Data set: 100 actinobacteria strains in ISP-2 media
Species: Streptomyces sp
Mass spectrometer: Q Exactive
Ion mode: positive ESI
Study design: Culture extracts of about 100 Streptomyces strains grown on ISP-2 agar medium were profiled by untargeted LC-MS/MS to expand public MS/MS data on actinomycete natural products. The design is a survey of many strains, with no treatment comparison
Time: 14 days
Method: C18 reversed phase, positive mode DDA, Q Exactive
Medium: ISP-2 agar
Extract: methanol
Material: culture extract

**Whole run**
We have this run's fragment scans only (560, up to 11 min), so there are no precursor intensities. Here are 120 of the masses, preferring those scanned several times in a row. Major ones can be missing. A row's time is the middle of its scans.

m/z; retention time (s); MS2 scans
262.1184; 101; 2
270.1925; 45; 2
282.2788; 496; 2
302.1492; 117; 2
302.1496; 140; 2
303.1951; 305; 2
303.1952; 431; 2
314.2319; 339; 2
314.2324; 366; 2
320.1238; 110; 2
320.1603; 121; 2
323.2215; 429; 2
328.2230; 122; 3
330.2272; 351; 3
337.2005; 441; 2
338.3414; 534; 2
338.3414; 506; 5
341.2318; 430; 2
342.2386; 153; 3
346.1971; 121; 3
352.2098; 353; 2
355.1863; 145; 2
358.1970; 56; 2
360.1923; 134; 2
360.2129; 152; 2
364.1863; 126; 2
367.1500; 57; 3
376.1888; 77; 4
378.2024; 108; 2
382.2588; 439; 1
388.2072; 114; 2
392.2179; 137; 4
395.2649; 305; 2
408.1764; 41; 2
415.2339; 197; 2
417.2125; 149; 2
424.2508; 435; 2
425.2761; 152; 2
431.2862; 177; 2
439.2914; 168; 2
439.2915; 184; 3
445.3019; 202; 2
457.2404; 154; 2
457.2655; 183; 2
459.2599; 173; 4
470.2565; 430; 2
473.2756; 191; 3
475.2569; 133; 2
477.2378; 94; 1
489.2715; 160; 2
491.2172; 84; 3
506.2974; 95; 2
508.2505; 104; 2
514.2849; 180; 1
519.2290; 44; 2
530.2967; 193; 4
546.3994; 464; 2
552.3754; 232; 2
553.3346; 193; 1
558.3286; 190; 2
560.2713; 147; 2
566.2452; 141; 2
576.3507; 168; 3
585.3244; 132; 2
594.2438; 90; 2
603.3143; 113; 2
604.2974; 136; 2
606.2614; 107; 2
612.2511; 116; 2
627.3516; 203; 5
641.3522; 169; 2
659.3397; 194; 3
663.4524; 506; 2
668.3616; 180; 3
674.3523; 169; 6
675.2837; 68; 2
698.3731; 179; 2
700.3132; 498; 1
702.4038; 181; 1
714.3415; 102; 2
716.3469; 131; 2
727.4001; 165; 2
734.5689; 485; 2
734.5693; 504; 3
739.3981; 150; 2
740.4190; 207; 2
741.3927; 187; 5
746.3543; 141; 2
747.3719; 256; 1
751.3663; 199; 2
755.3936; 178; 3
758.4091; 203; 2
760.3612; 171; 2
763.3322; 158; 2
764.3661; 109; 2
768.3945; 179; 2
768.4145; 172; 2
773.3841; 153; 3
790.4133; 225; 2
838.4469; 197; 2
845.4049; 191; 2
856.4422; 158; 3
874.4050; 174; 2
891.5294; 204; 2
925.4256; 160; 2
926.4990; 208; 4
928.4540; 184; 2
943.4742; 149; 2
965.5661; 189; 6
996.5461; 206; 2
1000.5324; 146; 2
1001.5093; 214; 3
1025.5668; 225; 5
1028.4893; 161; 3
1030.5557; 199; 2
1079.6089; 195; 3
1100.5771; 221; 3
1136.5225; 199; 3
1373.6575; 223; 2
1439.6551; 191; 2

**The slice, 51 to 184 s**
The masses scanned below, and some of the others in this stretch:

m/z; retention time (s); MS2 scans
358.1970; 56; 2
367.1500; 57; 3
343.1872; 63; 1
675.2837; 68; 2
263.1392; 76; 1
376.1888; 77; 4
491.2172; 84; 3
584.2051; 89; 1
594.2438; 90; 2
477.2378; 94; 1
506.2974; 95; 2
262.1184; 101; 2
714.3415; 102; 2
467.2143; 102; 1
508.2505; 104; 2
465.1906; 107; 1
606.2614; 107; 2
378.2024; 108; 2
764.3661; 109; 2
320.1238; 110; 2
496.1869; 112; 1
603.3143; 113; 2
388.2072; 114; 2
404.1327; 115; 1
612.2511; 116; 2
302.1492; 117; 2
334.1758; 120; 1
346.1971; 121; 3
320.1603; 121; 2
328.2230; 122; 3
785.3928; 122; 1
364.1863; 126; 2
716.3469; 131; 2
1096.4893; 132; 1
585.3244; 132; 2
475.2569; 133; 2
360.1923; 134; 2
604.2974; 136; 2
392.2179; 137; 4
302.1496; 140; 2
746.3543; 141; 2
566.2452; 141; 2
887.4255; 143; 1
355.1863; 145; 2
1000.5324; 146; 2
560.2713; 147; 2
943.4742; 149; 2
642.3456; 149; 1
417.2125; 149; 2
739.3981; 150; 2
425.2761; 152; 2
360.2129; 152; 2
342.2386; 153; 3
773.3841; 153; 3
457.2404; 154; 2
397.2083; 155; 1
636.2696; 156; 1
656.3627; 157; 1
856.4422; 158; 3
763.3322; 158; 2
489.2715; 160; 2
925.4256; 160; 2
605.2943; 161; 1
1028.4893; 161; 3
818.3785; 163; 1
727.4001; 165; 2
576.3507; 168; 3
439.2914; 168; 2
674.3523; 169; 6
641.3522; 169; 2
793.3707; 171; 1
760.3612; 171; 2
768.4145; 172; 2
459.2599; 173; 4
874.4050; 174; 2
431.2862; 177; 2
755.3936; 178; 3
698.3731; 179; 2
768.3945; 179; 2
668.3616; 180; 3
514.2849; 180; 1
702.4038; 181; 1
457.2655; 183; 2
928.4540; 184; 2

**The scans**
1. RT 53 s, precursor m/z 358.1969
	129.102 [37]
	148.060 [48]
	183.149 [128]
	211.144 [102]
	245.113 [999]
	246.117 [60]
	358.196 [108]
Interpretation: Tentatively Ile-Pro-Glu, CCC(C)C(N)C(=O)N1CCCC1C(=O)NC(CCC(=O)O)C(=O)O or a related isomer (C16H27N3O6, [M+H]+). Estimated probability 0.52.
Possible structures for C16H27N3O6 [M+H]+ (probability): Ile-Pro-Glu, CCC(C)C(N)C(=O)N1CCCC1C(=O)NC(CCC(=O)O)C(=O)O (0.16); Leu-Pro-Glu, CC(C)CC(N)C(=O)N1CCCC1C(=O)NC(CCC(=O)O)C(=O)O (0.10); not listed (0.74)
Annotated peaks: m/z 148.060 C5H10NO4+; m/z 183.149 C10H19N2O+ (loss of C6H9NO5); m/z 211.144 C11H19N2O2+ (loss of C5H9NO4); m/z 245.113 C10H17N2O5+ (loss of C6H11NO); m/z 358.196 precursor

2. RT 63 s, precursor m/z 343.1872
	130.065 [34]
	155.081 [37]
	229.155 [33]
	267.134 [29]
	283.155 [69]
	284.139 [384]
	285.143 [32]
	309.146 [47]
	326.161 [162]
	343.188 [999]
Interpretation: Likely formula C17H22N6O2 ([M+H]+, ion C17H23N6O2+). A better scan would help confirm this. Estimated probability 0.85.
Annotated peaks: m/z 130.065 C9H8N+; m/z 155.081 C7H11N2O2+ (loss of C10H12N4); m/z 267.134 C14H15N6+ (loss of C3H8O2); m/z 283.155 C16H19N4O+ (loss of CH4N2O); m/z 284.139 C16H18N3O2+ (loss of CH5N3); m/z 309.146 C16H17N6O+; m/z 326.161 C17H20N5O2+ (loss of NH3); m/z 343.188 precursor

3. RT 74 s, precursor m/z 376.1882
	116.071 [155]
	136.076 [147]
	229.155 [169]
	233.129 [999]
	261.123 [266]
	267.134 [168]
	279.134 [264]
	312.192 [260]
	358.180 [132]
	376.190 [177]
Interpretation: Likely formula C16H29N3O5S ([M+H]+, ion C16H30N3O5S+). Estimated probability 0.73.
Annotated peaks: m/z 116.071 C5H10NO2+; m/z 136.076 C8H10NO+; m/z 229.155 C11H21N2O3+ (loss of C5H9NO2S); m/z 233.129 C13H17N2O2+; m/z 261.123 C14H17N2O3+; m/z 267.134 C13H19N2O4+; m/z 279.134 C14H19N2O4+; m/z 312.192 C15H26N3O4+ (loss of CH4OS); m/z 358.180 C16H28N3O4S+ (loss of H2O); m/z 376.190 precursor

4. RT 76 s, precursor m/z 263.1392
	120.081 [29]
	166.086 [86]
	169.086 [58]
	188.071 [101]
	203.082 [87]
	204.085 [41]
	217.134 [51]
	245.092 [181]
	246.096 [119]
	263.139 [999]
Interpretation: Best ion formula, uncertain: C14H19N2O3+. Estimated probability 0.75.
Annotated peaks: m/z 120.081 C8H10N+ (loss of C6H9NO3); m/z 166.086 C9H12NO2+ (loss of C5H7NO); m/z 169.086 C9H13O3+ (loss of C5H6N2); m/z 188.071 C11H10NO2+ (loss of C3H9NO); m/z 203.082 C11H11N2O2+ (loss of C3H8O); m/z 217.134 C13H17N2O+ (loss of CH2O2); m/z 263.139 precursor

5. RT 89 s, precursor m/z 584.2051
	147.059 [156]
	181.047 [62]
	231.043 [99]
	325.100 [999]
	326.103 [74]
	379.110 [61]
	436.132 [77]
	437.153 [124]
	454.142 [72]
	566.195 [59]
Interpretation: Best ion formula, uncertain: C21H38N5O10S2+. Estimated probability 0.52.
Annotated peaks: m/z 147.059 C5H11N2OS+; m/z 454.142 C15H28N5O7S2+ (loss of C6H10O3); m/z 566.195 C21H36N5O9S2+ (loss of H2O)

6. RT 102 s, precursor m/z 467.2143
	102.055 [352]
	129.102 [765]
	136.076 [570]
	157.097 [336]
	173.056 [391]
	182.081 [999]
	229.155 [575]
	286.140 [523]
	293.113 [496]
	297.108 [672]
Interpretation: Likely formula C21H30N4O8 ([M+H]+, ion C21H31N4O8+). Estimated probability 0.83. Likely class: Polypeptides.
Annotated peaks: m/z 102.055 C4H8NO2+; m/z 136.076 C8H10NO+; m/z 157.097 C7H13N2O2+; m/z 173.056 C6H9N2O4+; m/z 182.081 C9H12NO3+; m/z 229.155 C11H21N2O3+; m/z 286.140 C12H20N3O5+ (loss of C9H11NO3); m/z 293.113 C14H17N2O5+ (loss of C7H14N2O3); m/z 297.108 C13H17N2O6+ (loss of C8H14N2O2)

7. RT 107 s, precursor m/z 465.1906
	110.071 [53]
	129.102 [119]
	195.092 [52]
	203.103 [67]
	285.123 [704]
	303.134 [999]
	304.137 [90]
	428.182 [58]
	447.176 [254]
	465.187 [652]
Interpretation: By mass alone: 110.071 C5H8N3+. Candidate ion formulas, none certain: C21H30N4O6P+, score 0.09.

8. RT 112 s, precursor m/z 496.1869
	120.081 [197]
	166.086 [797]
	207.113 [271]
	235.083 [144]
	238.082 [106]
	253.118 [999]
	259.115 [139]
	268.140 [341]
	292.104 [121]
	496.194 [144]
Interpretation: By mass alone: 120.081 C8H10N+. Commonly read as 120.081 (phenylalanine immonium), though other structures fit.

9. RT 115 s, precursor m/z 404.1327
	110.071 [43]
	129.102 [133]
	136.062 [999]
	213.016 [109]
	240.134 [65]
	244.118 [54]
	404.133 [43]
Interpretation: Likely formula C14H22N5O7P ([M+H]+, ion C14H23N5O7P+). Estimated probability 0.89. Likely class: Purine nucleotides.
Possible structures for C14H22N5O7P [M+H]+ (probability): CCCCOC1C(OP(=O)(O)O)C(CO)OC1n1cnc2c(N)ncnc21 (in silico) (0.07); B-Factor, CCCCOP(=O)(O)OC1C(CO)OC(n2cnc3c(N)ncnc32)C1O (0.06); CCCCOP(=O)(O)OC1C(O)C(CO)OC1n1cnc2c(N)ncnc21 (in silico) (0.03); not listed (0.84)
Annotated peaks: m/z 110.071 C5H8N3+; m/z 136.062 C5H6N5+; m/z 213.016 C5H10O7P+ (loss of C9H13N5); m/z 240.134 C11H18N3O3+ (loss of C3H5N2O4P); m/z 404.133 precursor

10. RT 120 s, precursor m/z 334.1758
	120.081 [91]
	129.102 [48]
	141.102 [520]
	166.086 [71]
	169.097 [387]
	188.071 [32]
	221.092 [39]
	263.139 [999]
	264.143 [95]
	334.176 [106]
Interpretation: [M+H]+ of C17H23N3O4; probably Ala-Pro-Phe, CC(N)C(=O)N1CCCC1C(=O)NC(Cc1ccccc1)C(=O)O or a near isomer. Estimated probability 0.75. Likely class: Polypeptides.
Annotated peaks: m/z 120.081 C8H10N+; m/z 141.102 C7H13N2O+ (loss of C10H11NO3); m/z 166.086 C9H12NO2+ (loss of C8H12N2O2); m/z 169.097 C8H13N2O2+ (loss of C9H11NO2); m/z 263.139 C14H19N2O3+ (loss of C3H5NO); m/z 334.176 precursor

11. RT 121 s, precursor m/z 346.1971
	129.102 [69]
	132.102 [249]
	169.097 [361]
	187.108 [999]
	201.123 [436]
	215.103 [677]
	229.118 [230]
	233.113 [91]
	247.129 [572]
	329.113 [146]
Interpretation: Tentatively Ile-Asp-Val, CCC(C)C(N)C(=O)NC(CC(=O)O)C(=O)NC(C(=O)O)C(C)C or a related isomer (C15H27N3O6, [M+H]+). Estimated probability 0.50. Likely class: Polypeptides.
Annotated peaks: m/z 132.102 C6H14NO2+; m/z 169.097 C8H13N2O2+ (loss of C7H15NO4); m/z 187.108 C8H15N2O3+ (loss of C7H13NO3); m/z 201.123 C9H17N2O3+ (loss of C6H11NO3); m/z 215.103 C9H15N2O4+ (loss of C6H13NO2); m/z 229.118 C10H17N2O4+ (loss of C5H11NO2); m/z 233.113 C9H17N2O5+ (loss of C6H11NO); m/z 247.129 C10H19N2O5+ (loss of C5H9NO)

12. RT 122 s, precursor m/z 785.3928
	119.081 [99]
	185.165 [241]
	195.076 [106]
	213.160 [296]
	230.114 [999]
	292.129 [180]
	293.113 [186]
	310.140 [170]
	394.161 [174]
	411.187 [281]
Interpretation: By mass alone: 119.081 C4H11N2O2+.

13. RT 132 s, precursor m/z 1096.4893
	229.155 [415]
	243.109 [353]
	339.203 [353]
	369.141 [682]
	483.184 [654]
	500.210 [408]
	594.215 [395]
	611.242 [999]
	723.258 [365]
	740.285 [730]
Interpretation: Unassigned.

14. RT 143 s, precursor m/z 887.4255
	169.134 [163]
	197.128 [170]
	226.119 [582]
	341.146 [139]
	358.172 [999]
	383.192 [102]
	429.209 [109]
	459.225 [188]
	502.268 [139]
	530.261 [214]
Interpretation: Best ion formula, uncertain: C40H59N10O13+. Estimated probability 0.75.
Annotated peaks: m/z 169.134 C9H17N2O+; m/z 197.128 C10H17N2O2+; m/z 226.119 C10H16N3O3+

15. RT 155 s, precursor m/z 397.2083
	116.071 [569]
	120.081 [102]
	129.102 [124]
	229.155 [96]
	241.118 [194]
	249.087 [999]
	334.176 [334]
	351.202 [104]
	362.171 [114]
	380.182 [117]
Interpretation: The ion is C18H29N4O6+. Estimated probability 0.92.
Annotated peaks: m/z 116.071 C5H10NO2+; m/z 120.081 C8H10N+; m/z 229.155 C11H21N2O3+ (loss of C7H8N2O3); m/z 241.118 C11H17N2O4+ (loss of C7H12N2O2); m/z 249.087 C12H13N2O4+ (loss of C6H16N2O2); m/z 334.176 C17H24N3O4+ (loss of CH5NO2); m/z 351.202 C17H27N4O4+ (loss of CH2O2); m/z 362.171 C18H24N3O5+ (loss of H2O + NH3); m/z 380.182 C18H26N3O6+ (loss of NH3)

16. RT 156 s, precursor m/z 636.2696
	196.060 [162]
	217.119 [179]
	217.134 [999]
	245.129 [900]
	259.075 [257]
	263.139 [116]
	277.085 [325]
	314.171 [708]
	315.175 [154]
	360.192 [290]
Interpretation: Likely formula C29H41N5O9S ([M+H]+, ion C29H42N5O9S+). Estimated probability 0.84. Likely class: Polypeptides.
Annotated peaks: m/z 196.060 C9H10NO4+; m/z 217.119 C9H17N2O4+; m/z 217.134 C13H17N2O+; m/z 245.129 C14H17N2O2+; m/z 263.139 C14H19N2O3+; m/z 314.171 C14H24N3O5+

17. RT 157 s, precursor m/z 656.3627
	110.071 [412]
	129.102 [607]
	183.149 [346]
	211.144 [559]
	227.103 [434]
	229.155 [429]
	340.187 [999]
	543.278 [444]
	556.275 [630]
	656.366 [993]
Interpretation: Likely formula C29H49N7O10 ([M+H]+, ion C29H50N7O10+). Estimated probability 0.88.
Annotated peaks: m/z 110.071 C5H8N3+; m/z 183.149 C10H19N2O+; m/z 211.144 C11H19N2O2+; m/z 229.155 C11H21N2O3+; m/z 543.278 C23H39N6O9+ (loss of C6H11NO); m/z 656.366 precursor

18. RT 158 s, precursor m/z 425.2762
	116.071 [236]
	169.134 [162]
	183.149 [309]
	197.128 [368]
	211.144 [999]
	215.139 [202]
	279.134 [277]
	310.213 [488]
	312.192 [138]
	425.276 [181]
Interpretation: Likely formula C21H36N4O5 ([M+H]+, ion C21H37N4O5+). Estimated probability 0.97.
Possible structures for C21H36N4O5 [M+H]+ (probability): CC(C)CC(N)C(=O)N1CCCC1C(=O)NC(C(=O)N1CCCC1C(=O)O)C(C)C (in silico) (0.14); CCC(C)C(N)C(=O)N1CCCC1C(=O)NC(C(=O)N1CCCC1C(=O)O)C(C)C (in silico) (0.04); not listed (0.82)
Annotated peaks: m/z 116.071 C5H10NO2+; m/z 169.134 C9H17N2O+; m/z 183.149 C10H19N2O+; m/z 197.128 C10H17N2O2+; m/z 211.144 C11H19N2O2+; m/z 215.139 C10H19N2O3+; m/z 279.134 C14H19N2O4+ (loss of C7H18N2O); m/z 310.213 C16H28N3O3+ (loss of C5H9NO2); m/z 312.192 C15H26N3O4+ (loss of C6H11NO); m/z 425.276 precursor

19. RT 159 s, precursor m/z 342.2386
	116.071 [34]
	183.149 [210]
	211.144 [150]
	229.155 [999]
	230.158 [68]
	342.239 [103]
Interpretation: [M+H]+, C17H31N3O4, CCC(C)C(N)C(=O)N1CCCC1C(=O)NC(C(=O)O)C(C)CC, diprotin A [level 2] A positional isomer or stereoisomer could give the same spectrum. Class: Organic acids and derivatives > Carboxylic acids and derivatives.
Annotated peaks: m/z 183.149 C10H19N2O+ (loss of C7H13NO3); m/z 211.144 C11H19N2O2+ (loss of C6H13NO2); m/z 229.155 C11H21N2O3+ (loss of C6H11NO); m/z 342.239 precursor

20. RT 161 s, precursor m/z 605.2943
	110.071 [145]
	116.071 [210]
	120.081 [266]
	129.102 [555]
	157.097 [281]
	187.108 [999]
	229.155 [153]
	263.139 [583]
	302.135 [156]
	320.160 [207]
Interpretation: By mass alone: 157.097 C7H13N2O2+, 120.081 C8H10N+, 116.071 C5H10NO2+. Commonly read as 120.081 (phenylalanine immonium), though other structures fit.

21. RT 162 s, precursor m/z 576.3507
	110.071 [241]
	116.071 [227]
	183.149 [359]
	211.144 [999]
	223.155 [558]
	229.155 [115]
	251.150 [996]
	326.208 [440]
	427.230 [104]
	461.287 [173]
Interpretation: Likely formula C28H45N7O6 ([M+H]+, ion C28H46N7O6+). Estimated probability 0.98. Likely class: Polypeptides.
Possible structures for C28H45N7O6 [M+H]+ (probability): CC(C)CC(NC(=O)C1CCCN1C(=O)C(CC(C)C)NC(=O)C(N)Cc1cnc[nH]1)C(=O)N1CCCC1C(=O)O (0.13); CCC(C)C(NC(=O)C1CCCN1C(=O)C(NC(=O)C(N)Cc1cnc[nH]1)C(C)CC)C(=O)N1CCCC1C(=O)O (in silico) (0.04); CCC(C)C(NC(=O)C(N)Cc1cnc[nH]1)C(=O)N1CCCC1C(=O)NC(CC(C)C)C(=O)N1CCCC1C(=O)O (in silico) (0.03); not listed (0.80)
Annotated peaks: m/z 110.071 C5H8N3+; m/z 116.071 C5H10NO2+; m/z 183.149 C10H19N2O+; m/z 211.144 C11H19N2O2+; m/z 223.155 C11H19N4O+; m/z 229.155 C11H21N2O3+; m/z 427.230 C18H31N6O6+ (loss of C10H15N); m/z 461.287 C23H37N6O4+ (loss of C5H9NO2)

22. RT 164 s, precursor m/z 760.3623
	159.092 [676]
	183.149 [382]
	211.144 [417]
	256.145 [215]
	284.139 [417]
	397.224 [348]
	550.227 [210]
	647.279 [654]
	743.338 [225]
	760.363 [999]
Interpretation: Likely formula C34H49N9O11 ([M+H]+, ion C34H50N9O11+). Estimated probability 0.99. Likely class: Polypeptides.
Annotated peaks: m/z 159.092 C10H11N2+; m/z 183.149 C10H19N2O+; m/z 211.144 C11H19N2O2+; m/z 256.145 C15H18N3O+; m/z 284.139 C16H18N3O2+; m/z 647.279 C28H39N8O10+ (loss of C6H11NO); m/z 743.338 C34H47N8O11+ (loss of NH3); m/z 760.363 precursor

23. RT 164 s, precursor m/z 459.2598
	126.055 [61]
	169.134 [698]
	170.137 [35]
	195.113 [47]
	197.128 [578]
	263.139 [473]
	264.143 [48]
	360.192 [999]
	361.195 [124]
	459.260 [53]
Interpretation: Likely formula C24H34N4O5 ([M+H]+, ion C24H35N4O5+). Estimated probability 0.99. Likely class: Polypeptides.
Possible structures for C24H34N4O5 [M+H]+ (probability): CC(C)C(N)C(=O)N1CCCC1C(=O)N1CCCC1C(=O)NC(Cc1ccccc1)C(=O)O (in silico) (0.23); not listed (0.77)
Annotated peaks: m/z 126.055 C6H8NO2+; m/z 169.134 C9H17N2O+; m/z 195.113 C10H15N2O2+; m/z 197.128 C10H17N2O2+; m/z 263.139 C14H19N2O3+ (loss of C10H16N2O2); m/z 360.192 C19H26N3O4+ (loss of C5H9NO); m/z 459.260 precursor

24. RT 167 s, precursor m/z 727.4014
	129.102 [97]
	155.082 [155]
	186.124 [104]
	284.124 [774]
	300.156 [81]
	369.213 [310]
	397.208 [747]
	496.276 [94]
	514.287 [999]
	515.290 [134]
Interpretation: Likely formula C32H54N8O11 ([M+H]+, ion C32H55N8O11+). Estimated probability 0.92. Likely class: Carboxylic acids and derivatives.
Possible structures for C32H54N8O11 [M+H]+ (probability): CCC(C)C(NC(=O)C(CCC(=O)O)NC(=O)CNC(=O)C1CCCN1C(=O)C(NC(=O)C(N)CC(N)=O)C(C)C)C(=O)NC(C(=O)O)C(C)C (in silico) (0.08); CC(C)CC(NC(=O)C(CCC(=O)O)NC(=O)CNC(=O)C1CCCN1C(=O)C(NC(=O)C(N)CC(N)=O)C(C)C)C(=O)NC(C(=O)O)C(C)C (in silico) (0.03); not listed (0.89)
Annotated peaks: m/z 155.082 C7H11N2O2+; m/z 186.124 C8H16N3O2+; m/z 514.287 C23H40N5O8+

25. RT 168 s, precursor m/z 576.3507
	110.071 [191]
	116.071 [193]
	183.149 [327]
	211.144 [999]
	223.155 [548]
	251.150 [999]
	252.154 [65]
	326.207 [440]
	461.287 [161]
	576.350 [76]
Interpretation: Likely formula C28H45N7O6 ([M+H]+, ion C28H46N7O6+). Estimated probability 0.97. Likely class: Polypeptides.
Annotated peaks: m/z 110.071 C5H8N3+; m/z 116.071 C5H10NO2+; m/z 183.149 C10H19N2O+; m/z 211.144 C11H19N2O2+; m/z 223.155 C11H19N4O+; m/z 461.287 C23H37N6O4+ (loss of C5H9NO2); m/z 576.350 precursor

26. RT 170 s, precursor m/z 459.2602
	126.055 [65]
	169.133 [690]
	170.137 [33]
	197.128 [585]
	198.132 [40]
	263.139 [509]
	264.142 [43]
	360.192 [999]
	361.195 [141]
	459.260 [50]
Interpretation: Likely formula C24H34N4O5 ([M+H]+, ion C24H35N4O5+). Estimated probability 0.99. Likely class: Polypeptides.
Possible structures for C24H34N4O5 [M+H]+ (probability): CC(C)C(N)C(=O)N1CCCC1C(=O)N1CCCC1C(=O)NC(Cc1ccccc1)C(=O)O (in silico) (0.23); not listed (0.77)
Annotated peaks: m/z 126.055 C6H8NO2+; m/z 169.133 C9H17N2O+; m/z 197.128 C10H17N2O2+; m/z 263.139 C14H19N2O3+ (loss of C10H16N2O2); m/z 360.192 C19H26N3O4+ (loss of C5H9NO); m/z 459.260 precursor

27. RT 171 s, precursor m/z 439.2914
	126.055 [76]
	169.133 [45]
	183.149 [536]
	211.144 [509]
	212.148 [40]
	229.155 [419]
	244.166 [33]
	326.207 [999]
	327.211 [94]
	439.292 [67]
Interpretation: Likely formula C22H38N4O5 ([M+H]+, ion C22H39N4O5+). Estimated probability 1.00. Likely class: Polypeptides.
Possible structures for C22H38N4O5 [M+H]+ (probability): CC(C)CC(N)C(=O)N1CCCC1C(=O)N1CCCC1C(=O)NC(CC(C)C)C(=O)O (0.09); CCC(C)C(N)C(=O)N1CCCC1C(=O)N1CCCC1C(=O)NC(CC(C)C)C(=O)O (in silico) (0.07); CCC(C)C(NC(=O)C1CCCN1C(=O)C1CCCN1C(=O)C(N)CC(C)C)C(=O)O (in silico) (0.04); CCC(C)C(N)C(=O)N1CCCC1C(=O)N1CCCC1C(=O)NC(C(=O)O)C(C)CC (in silico) (0.04); not listed (0.76)
Annotated peaks: m/z 126.055 C6H8NO2+; m/z 169.133 C9H17N2O+; m/z 183.149 C10H19N2O+; m/z 211.144 C11H19N2O2+; m/z 229.155 C11H21N2O3+; m/z 326.207 C16H28N3O4+ (loss of C6H11NO); m/z 439.292 precursor

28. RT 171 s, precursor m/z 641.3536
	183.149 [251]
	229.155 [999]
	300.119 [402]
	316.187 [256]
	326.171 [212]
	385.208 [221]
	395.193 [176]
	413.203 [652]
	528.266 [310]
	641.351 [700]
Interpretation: Likely formula C29H48N6O10 ([M+H]+, ion C29H49N6O10+). Estimated probability 0.94.
Annotated peaks: m/z 183.149 C10H19N2O+; m/z 229.155 C11H21N2O3+; m/z 300.119 C12H18N3O6+; m/z 316.187 C14H26N3O5+; m/z 326.171 C15H24N3O5+; m/z 413.203 C18H29N4O7+; m/z 528.266 C23H38N5O9+ (loss of C6H11NO); m/z 641.351 precursor

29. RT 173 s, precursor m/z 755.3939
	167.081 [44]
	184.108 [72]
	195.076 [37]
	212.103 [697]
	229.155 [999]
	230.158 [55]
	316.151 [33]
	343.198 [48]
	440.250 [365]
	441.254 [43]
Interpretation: Likely formula C33H54N8O12 ([M+H]+, ion C33H55N8O12+). Estimated probability 0.94.
Annotated peaks: m/z 167.081 C8H11N2O2+; m/z 184.108 C8H14N3O2+; m/z 212.103 C9H14N3O3+; m/z 229.155 C11H21N2O3+

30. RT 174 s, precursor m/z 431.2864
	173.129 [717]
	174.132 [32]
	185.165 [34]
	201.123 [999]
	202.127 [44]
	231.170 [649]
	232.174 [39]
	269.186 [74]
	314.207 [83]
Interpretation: Likely formula C20H38N4O6 ([M+H]+, ion C20H39N4O6+). Estimated probability 0.97.
Possible structures for C20H38N4O6 [M+H]+ (probability): CC(C)CC(NC(=O)C(NC(=O)C(NC(=O)C(N)C(C)O)C(C)C)C(C)C)C(=O)O (in silico) (0.08); CCC(C)C(NC(=O)C(NC(=O)C(NC(=O)C(N)C(C)O)C(C)C)C(C)C)C(=O)O (in silico) (0.06); not listed (0.86)
Annotated peaks: m/z 173.129 C8H17N2O2+; m/z 201.123 C9H17N2O3+; m/z 231.170 C11H23N2O3+; m/z 269.186 C14H25N2O3+ (loss of C6H14N2O3); m/z 314.207 C15H28N3O4+ (loss of C5H11NO2)

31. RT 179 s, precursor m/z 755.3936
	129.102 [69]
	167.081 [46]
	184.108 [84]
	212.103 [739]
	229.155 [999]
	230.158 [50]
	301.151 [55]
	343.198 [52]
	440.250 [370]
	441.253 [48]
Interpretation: Likely formula C33H54N8O12 ([M+H]+, ion C33H55N8O12+). Estimated probability 0.91.
Annotated peaks: m/z 167.081 C8H11N2O2+; m/z 184.108 C8H14N3O2+; m/z 212.103 C9H14N3O3+; m/z 229.155 C11H21N2O3+

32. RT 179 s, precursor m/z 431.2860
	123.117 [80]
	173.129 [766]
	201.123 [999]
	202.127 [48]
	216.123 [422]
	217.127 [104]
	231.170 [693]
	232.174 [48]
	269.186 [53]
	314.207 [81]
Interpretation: Best ion formula, uncertain: C20H39N4O6+. Estimated probability 0.51.
Annotated peaks: m/z 123.117 C9H15+; m/z 173.129 C8H17N2O2+; m/z 201.123 C9H17N2O3+; m/z 216.123 C10H18NO4+; m/z 231.170 C11H23N2O3+; m/z 269.186 C14H25N2O3+ (loss of C6H14N2O3); m/z 314.207 C15H28N3O4+ (loss of C5H11NO2)

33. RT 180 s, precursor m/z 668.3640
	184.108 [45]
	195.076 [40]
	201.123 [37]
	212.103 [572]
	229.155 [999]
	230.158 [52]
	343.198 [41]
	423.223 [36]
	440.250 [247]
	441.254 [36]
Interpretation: Likely formula C30H49N7O10 ([M+H]+, ion C30H50N7O10+). Estimated probability 0.99. Likely class: Peptidomimetics.
Annotated peaks: m/z 184.108 C8H14N3O2+; m/z 212.103 C9H14N3O3+; m/z 229.155 C11H21N2O3+

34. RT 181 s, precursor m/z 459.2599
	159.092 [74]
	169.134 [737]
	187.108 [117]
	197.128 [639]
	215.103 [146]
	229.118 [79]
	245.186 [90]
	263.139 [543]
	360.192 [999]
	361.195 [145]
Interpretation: Likely formula C24H34N4O5 ([M+H]+, ion C24H35N4O5+). Estimated probability 0.96. Likely class: Polypeptides.
Possible structures for C24H34N4O5 [M+H]+ (probability): CC(C)C(N)C(=O)N1CCCC1C(=O)N1CCCC1C(=O)NC(Cc1ccccc1)C(=O)O (in silico) (0.23); not listed (0.77)
Annotated peaks: m/z 159.092 C10H11N2+; m/z 169.134 C9H17N2O+; m/z 187.108 C8H15N2O3+; m/z 197.128 C10H17N2O2+; m/z 215.103 C9H15N2O4+; m/z 229.118 C10H17N2O4+; m/z 245.186 C12H25N2O3+; m/z 263.139 C14H19N2O3+ (loss of C10H16N2O2); m/z 360.192 C19H26N3O4+ (loss of C5H9NO)

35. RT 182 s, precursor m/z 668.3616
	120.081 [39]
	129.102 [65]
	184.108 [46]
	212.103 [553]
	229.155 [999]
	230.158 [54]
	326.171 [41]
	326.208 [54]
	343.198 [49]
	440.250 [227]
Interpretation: Likely formula C30H49N7O10 ([M+H]+, ion C30H50N7O10+). Estimated probability 0.97. Likely class: Peptidomimetics.
Annotated peaks: m/z 184.108 C8H14N3O2+; m/z 212.103 C9H14N3O3+; m/z 229.155 C11H21N2O3+

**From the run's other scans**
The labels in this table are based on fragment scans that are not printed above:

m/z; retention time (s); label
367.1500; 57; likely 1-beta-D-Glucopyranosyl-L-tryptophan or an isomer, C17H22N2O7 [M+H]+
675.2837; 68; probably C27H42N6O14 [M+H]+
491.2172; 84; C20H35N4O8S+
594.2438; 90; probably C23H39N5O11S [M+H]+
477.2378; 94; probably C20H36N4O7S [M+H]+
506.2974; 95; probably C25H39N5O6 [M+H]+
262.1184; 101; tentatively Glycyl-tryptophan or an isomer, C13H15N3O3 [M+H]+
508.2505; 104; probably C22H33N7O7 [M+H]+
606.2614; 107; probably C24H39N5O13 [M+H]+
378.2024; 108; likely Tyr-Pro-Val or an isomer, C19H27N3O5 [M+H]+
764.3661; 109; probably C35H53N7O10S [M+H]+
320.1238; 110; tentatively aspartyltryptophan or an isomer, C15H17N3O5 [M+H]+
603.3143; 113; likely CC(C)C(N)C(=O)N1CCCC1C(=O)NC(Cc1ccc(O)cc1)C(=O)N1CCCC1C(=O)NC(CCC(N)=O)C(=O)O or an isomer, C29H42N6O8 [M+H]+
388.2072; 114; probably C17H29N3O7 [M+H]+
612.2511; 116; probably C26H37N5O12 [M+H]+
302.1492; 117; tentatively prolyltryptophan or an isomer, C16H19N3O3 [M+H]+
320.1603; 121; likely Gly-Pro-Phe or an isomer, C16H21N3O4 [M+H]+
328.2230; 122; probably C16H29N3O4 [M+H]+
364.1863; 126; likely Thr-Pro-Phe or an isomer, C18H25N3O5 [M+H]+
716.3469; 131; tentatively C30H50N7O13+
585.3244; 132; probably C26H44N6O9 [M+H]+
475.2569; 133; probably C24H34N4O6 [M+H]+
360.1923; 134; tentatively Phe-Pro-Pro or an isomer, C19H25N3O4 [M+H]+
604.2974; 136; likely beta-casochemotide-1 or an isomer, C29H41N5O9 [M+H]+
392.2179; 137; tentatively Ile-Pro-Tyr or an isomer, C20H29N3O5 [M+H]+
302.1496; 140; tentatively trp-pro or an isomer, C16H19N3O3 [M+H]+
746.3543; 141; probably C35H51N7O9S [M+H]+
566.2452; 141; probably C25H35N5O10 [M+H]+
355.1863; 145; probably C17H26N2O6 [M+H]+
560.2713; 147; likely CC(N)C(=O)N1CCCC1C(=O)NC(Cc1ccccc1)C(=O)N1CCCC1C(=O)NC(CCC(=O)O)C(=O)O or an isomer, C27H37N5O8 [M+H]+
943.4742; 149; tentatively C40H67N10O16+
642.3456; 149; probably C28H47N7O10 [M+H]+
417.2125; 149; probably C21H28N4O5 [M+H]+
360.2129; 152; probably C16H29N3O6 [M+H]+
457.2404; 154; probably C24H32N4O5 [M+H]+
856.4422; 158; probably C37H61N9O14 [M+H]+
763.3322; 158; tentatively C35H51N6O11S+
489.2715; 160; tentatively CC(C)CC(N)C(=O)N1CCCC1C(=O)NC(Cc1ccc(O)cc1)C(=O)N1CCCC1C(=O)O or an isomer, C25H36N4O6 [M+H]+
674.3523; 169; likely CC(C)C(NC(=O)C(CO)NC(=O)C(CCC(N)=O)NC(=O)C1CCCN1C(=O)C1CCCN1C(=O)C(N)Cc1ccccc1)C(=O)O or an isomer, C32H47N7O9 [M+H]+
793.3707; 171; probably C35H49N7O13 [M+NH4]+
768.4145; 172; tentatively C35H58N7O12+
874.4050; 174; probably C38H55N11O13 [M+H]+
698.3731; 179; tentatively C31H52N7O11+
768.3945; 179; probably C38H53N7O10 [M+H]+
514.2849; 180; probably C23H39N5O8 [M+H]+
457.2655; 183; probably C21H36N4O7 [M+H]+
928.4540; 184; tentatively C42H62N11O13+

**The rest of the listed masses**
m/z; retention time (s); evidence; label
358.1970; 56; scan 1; tentatively Ile-Pro-Glu or an isomer, C16H27N3O6 [M+H]+
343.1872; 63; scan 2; probably C17H22N6O2 [M+H]+
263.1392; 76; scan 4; tentatively C14H19N2O3+
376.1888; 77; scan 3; probably C16H29N3O5S [M+H]+
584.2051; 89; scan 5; tentatively C21H38N5O10S2+
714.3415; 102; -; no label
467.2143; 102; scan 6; probably C21H30N4O8 [M+H]+
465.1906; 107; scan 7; no label
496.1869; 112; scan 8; no label
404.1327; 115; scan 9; probably C14H22N5O7P [M+H]+
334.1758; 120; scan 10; likely Ala-Pro-Phe or an isomer, C17H23N3O4 [M+H]+
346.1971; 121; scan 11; tentatively Ile-Asp-Val or an isomer, C15H27N3O6 [M+H]+
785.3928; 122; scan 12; no label
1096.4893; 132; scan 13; no label
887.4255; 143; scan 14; tentatively C40H59N10O13+
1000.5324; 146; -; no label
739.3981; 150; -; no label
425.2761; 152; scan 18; probably C21H36N4O5 [M+H]+
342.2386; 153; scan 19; putatively diprotin A or an isomer, C17H31N3O4 [M+H]+
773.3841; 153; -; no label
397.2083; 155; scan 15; C18H29N4O6+
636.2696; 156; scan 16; probably C29H41N5O9S [M+H]+
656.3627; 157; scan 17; probably C29H49N7O10 [M+H]+
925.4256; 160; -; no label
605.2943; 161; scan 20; no label
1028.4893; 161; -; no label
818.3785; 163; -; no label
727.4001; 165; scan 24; probably C32H54N8O11 [M+H]+
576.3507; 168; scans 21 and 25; probably C28H45N7O6 [M+H]+
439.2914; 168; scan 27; probably C22H38N4O5 [M+H]+
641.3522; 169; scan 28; probably C29H48N6O10 [M+H]+
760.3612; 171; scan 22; probably C34H49N9O11 [M+H]+
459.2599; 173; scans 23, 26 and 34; probably C24H34N4O5 [M+H]+
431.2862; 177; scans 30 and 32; probably C20H38N4O6 [M+H]+
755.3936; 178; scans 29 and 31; probably C33H54N8O12 [M+H]+
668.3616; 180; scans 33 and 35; probably C30H49N7O10 [M+H]+
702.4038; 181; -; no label